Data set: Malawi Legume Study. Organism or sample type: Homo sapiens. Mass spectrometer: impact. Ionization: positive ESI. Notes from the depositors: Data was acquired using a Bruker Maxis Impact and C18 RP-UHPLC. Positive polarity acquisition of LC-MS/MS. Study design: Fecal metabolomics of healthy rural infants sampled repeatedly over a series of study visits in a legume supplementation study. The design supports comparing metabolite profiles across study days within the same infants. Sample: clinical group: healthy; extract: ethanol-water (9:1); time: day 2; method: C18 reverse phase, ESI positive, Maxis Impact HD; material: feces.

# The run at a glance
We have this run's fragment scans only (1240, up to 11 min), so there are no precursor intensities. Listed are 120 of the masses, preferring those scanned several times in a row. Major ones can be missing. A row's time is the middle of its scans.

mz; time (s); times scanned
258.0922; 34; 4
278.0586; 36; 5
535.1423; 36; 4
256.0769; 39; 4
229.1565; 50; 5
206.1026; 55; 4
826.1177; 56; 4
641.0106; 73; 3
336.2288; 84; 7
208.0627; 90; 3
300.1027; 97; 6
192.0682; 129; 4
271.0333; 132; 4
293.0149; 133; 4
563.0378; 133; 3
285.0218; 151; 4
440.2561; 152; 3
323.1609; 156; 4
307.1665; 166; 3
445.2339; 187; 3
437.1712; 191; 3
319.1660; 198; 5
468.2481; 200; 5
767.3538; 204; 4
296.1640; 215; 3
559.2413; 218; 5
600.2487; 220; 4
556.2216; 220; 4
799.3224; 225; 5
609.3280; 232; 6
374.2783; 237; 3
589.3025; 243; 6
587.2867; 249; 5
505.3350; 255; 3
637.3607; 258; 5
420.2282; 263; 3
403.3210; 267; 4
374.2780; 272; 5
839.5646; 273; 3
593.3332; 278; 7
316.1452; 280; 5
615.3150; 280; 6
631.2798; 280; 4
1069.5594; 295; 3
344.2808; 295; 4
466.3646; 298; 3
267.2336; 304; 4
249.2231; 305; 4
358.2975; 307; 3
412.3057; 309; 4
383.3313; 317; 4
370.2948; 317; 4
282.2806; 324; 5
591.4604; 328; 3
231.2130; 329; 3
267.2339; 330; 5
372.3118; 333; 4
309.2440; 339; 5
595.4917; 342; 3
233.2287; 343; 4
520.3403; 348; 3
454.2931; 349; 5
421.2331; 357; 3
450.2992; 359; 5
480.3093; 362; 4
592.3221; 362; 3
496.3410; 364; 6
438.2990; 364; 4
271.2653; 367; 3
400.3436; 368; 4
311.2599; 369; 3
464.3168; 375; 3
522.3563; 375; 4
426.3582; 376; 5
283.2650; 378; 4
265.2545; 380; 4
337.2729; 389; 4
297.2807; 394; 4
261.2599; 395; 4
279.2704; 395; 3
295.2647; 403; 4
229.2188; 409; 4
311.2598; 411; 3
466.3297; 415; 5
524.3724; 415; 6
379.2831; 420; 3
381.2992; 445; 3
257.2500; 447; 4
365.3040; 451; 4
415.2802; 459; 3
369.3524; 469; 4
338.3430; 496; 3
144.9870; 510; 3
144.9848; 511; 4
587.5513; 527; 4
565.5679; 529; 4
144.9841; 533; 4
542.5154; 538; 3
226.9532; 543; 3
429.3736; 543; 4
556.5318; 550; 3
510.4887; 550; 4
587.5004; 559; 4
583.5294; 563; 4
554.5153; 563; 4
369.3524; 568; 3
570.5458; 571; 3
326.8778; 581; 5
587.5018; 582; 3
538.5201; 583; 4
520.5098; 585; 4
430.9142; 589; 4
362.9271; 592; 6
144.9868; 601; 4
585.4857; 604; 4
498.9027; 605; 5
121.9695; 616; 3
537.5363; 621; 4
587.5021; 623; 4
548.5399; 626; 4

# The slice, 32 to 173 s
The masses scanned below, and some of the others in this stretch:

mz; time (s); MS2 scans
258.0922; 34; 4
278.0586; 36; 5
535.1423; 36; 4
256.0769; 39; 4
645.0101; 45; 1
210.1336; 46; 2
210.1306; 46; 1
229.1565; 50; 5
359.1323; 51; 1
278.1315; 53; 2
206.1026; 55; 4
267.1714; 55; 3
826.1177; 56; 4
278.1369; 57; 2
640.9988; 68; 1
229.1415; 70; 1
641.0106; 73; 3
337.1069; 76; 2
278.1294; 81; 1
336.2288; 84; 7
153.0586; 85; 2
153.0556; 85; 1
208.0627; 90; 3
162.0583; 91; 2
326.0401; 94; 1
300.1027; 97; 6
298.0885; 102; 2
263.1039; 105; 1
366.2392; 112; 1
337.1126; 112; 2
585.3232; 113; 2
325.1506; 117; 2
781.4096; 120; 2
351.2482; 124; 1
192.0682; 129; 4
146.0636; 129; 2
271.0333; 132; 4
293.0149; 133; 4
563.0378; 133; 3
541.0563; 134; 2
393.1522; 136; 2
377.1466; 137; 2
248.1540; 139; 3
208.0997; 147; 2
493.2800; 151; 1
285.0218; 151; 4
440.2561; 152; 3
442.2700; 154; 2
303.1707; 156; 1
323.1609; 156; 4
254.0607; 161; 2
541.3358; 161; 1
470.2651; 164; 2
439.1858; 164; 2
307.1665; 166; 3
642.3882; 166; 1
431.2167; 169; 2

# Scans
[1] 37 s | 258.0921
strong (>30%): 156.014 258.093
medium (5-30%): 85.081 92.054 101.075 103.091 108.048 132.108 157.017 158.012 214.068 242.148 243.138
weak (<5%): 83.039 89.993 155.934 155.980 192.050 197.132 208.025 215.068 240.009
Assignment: Tentative composition C10H16N3O3S+. A better scan would help confirm this. Some main peaks are unassigned, so the spectrum may be mixed.

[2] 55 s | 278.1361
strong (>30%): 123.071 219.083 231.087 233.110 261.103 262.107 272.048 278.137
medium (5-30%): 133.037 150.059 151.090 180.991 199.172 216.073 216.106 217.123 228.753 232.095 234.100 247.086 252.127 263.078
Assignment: Tentative composition C13H21NNaO4+. Another ion of the same compound would help confirm this.

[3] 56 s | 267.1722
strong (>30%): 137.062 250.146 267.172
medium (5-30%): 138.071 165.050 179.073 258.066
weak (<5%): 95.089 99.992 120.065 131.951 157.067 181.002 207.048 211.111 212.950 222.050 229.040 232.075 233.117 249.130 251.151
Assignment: Tentative composition C14H23N2O3+. A better scan would help confirm this.

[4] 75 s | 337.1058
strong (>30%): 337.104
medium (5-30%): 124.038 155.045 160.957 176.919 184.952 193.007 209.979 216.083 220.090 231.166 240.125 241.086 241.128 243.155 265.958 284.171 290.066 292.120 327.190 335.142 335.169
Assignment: Ion formula C18H18NaO5+; adduct and structure open. Another ion of the same compound would help confirm this.

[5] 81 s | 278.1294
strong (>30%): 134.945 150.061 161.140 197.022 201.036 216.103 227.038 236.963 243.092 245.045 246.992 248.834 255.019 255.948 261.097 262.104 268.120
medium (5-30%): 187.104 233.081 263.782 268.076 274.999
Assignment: Losses from the precursor: H2O + NH3 to 243.092. No formula scored well. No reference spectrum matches.

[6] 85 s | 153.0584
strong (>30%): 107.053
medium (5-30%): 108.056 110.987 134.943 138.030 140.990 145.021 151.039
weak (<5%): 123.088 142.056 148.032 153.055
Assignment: Losses from the precursor: CH2O2 to 107.053. Formula candidates: C5H13O3S+ 0.24. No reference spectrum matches.

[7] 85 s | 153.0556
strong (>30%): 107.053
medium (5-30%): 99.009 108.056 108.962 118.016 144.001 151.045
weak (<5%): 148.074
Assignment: Tentative composition C8H9O3+. A better scan would help confirm this.

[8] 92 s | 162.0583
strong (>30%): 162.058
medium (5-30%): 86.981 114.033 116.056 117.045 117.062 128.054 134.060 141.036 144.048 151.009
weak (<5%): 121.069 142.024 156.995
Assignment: Tentative composition C6H12NO2S+.

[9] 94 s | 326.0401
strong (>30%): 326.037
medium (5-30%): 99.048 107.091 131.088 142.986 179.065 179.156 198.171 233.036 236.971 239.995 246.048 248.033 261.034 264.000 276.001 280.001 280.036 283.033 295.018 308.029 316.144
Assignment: Tentative composition C11H12N5O3S2+. A better scan would help confirm this.

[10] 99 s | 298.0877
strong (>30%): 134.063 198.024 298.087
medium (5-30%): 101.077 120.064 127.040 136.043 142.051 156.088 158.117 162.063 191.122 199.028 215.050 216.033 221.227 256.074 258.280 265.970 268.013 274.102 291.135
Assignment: Tentative composition C12H16N3O4S+. A better scan would help confirm this. Estimated probability 0.68.
Peak assignments:
  298.087 precursor
  256.074 C10H14N3O3S+ (loss of C2H2O)
  216.033 C8H10NO4S+ (loss of C4H6N2)
  215.050 C8H11N2O3S+ (loss of C4H5NO)
  142.051 C6H8NO3+ (loss of C6H8N2OS)
  136.043 C4H10NO2S+ (loss of C8H6N2O2)
  134.063 C5H12NOS+ (loss of C7H4N2O3)
  127.040 C6H7O3+ (loss of C6H9N3OS)

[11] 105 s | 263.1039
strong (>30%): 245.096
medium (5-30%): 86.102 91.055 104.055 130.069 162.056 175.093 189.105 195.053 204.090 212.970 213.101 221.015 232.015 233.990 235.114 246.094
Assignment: Tentative composition C13H15N2O4+. A better scan would help confirm this.

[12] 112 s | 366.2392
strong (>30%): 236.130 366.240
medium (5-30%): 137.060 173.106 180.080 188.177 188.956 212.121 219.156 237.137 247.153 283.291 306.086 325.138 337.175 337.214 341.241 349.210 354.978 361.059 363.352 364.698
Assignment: Ion C19H32N3O4+, likely [M+H]+ of C19H31N3O4; structure open. A better scan would help confirm this. Estimated probability 0.89.
Peak assignments:
  366.240 precursor
  349.210 C19H29N2O4+ (loss of NH3)
  337.214 C18H29N2O4+ (loss of CH3N)
  236.130 C13H18NO3+ (loss of C6H14N2O)
  180.080 C13H10N+
  173.106 C11H13N2+ (loss of C8H19NO4)
  137.060 C8H9O2+
Candidates for C19H31N3O4 [M+H]+, with the chance of each:
  COc1cc(CCC(=O)NCCCNCCCCNC(C)=O)ccc1O (in silico): 0.18
  other: 0.82

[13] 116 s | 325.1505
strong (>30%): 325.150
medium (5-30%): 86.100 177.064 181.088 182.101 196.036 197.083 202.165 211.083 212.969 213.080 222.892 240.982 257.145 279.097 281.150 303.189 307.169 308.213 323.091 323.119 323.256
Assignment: Tentative composition C14H21N4O5+. A better scan would help confirm this.

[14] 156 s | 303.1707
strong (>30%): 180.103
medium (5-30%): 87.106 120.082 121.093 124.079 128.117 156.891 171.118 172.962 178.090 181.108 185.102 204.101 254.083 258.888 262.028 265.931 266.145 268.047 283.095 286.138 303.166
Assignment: Ion C17H23N2O3+, likely [M+H]+ of C17H22N2O3; structure open. Estimated probability 0.82.
Peak assignments:
  204.101 C12H14NO2+ (loss of C5H9NO)
  180.103 C10H14NO2+ (loss of C7H9NO)
  120.082 C8H10N+ (loss of C9H13NO3)

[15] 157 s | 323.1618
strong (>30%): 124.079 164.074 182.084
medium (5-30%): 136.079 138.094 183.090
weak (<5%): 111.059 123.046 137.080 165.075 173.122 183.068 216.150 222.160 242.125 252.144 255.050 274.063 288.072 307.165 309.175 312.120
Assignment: Tentative composition C16H23N2O5+. A better scan would help confirm this. Some main peaks are unassigned, so the spectrum may be mixed.

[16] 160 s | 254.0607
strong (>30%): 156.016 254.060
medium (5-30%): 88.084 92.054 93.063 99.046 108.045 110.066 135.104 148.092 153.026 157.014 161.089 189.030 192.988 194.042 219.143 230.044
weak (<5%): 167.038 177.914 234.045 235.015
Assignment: Ion C10H12N3O3S+, likely [M+H]+ of C10H11N3O3S; structure open.

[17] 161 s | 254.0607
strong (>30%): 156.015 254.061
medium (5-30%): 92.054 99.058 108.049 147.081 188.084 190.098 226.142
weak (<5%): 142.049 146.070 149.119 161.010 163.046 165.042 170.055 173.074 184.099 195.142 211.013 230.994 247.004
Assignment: Ion C10H12N3O3S+, likely [M+H]+ of C10H11N3O3S; structure open.

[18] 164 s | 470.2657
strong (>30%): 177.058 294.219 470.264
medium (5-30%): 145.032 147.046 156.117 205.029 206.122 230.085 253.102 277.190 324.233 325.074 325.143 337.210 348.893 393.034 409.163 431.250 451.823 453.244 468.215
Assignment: Tentative composition C26H36N3O5+.

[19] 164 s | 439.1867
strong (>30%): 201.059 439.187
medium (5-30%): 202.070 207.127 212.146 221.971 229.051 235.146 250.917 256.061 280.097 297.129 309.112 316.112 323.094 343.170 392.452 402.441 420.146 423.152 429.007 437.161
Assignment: Tentative composition C24H27N2O6+. A better scan would help confirm this.

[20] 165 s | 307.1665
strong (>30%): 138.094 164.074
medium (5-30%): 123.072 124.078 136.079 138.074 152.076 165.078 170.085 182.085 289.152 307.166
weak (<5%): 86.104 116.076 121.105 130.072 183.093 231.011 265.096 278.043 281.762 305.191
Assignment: Tentative composition C16H23N2O4+. A better scan would help confirm this. Some main peaks are unassigned, so the spectrum may be mixed.

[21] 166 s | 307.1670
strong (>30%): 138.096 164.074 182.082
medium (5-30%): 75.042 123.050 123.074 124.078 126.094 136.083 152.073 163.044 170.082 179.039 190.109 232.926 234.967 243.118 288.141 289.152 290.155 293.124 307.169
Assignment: Tentative composition C16H23N2O4+. A better scan would help confirm this. Some main peaks are unassigned, so the spectrum may be mixed.

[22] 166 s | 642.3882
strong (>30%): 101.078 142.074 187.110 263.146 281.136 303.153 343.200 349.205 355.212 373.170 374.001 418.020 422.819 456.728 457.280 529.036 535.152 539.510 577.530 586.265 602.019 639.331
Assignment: Tentative composition C29H52N7O9+. A better scan would help confirm this.

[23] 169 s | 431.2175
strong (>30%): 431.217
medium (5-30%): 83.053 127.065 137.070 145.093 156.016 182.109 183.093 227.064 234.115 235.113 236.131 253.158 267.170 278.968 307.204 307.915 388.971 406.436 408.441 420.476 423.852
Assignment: Tentative composition C23H31N2O6+. A better scan would help confirm this.

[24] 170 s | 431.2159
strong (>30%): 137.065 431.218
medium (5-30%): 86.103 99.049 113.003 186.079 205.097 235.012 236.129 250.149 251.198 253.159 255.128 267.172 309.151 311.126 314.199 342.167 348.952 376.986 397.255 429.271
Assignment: Tentative composition C23H31N2O6+. A better scan would help confirm this.

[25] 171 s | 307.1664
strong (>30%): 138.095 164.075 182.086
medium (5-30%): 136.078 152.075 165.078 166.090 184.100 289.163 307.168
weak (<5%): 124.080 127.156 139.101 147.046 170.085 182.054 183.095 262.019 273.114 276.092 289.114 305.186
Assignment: Tentative composition C16H23N2O4+. A better scan would help confirm this. Some main peaks are unassigned, so the spectrum may be mixed.

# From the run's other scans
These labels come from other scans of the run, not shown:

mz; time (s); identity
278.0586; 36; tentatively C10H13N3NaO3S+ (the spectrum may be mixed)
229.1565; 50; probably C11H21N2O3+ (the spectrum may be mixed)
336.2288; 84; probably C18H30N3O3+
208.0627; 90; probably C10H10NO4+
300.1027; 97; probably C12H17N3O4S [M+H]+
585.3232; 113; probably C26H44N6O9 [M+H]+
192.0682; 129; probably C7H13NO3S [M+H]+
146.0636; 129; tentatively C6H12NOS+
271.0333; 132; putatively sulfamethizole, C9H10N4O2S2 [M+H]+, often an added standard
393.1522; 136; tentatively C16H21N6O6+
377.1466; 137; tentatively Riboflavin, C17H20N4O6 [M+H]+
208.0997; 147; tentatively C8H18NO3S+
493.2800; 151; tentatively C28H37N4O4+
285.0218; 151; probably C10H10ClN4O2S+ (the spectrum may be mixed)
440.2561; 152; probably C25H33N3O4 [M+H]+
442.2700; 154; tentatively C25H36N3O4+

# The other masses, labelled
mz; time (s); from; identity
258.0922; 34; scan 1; tentatively C10H16N3O3S+ (the spectrum may be mixed)
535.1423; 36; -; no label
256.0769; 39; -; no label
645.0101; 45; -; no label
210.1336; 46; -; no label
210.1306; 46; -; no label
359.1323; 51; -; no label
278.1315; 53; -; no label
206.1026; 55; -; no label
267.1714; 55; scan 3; tentatively C14H23N2O3+
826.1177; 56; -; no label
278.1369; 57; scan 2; tentatively C13H21NNaO4+
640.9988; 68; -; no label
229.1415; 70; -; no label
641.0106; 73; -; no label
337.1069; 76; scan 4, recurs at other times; probably C18H18NaO5+ (perhaps background, or a peak's tail)
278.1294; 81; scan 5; no label
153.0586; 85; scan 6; no label
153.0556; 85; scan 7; tentatively C8H9O3+
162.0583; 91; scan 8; tentatively C6H12NO2S+
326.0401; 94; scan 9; tentatively C11H12N5O3S2+
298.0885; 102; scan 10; tentatively C12H16N3O4S+
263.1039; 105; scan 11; tentatively C13H15N2O4+
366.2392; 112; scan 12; probably C19H31N3O4 [M+H]+
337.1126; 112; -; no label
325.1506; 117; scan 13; tentatively C14H21N4O5+
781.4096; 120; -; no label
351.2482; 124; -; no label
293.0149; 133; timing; probably [M+Na]+ of the molecule that gives 271.0333 (putatively sulfamethizole), often an added standard
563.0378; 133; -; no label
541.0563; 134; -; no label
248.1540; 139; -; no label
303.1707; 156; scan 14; probably C17H22N2O3 [M+H]+
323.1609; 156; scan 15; tentatively C16H23N2O5+ (the spectrum may be mixed)
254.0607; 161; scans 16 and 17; probably C10H11N3O3S [M+H]+
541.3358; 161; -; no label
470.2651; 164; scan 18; tentatively C26H36N3O5+
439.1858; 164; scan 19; tentatively C24H27N2O6+
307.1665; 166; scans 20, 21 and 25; tentatively C16H23N2O4+ (the spectrum may be mixed)
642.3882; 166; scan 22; tentatively C29H52N7O9+
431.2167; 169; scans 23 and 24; tentatively C23H31N2O6+

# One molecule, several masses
- At 132 s, 2 masses probably come from one molecule, putatively sulfamethizole (C9H10N4O2S2), often an added standard: 271.0333 [M+H]+ and 293.0149 [M+Na]+.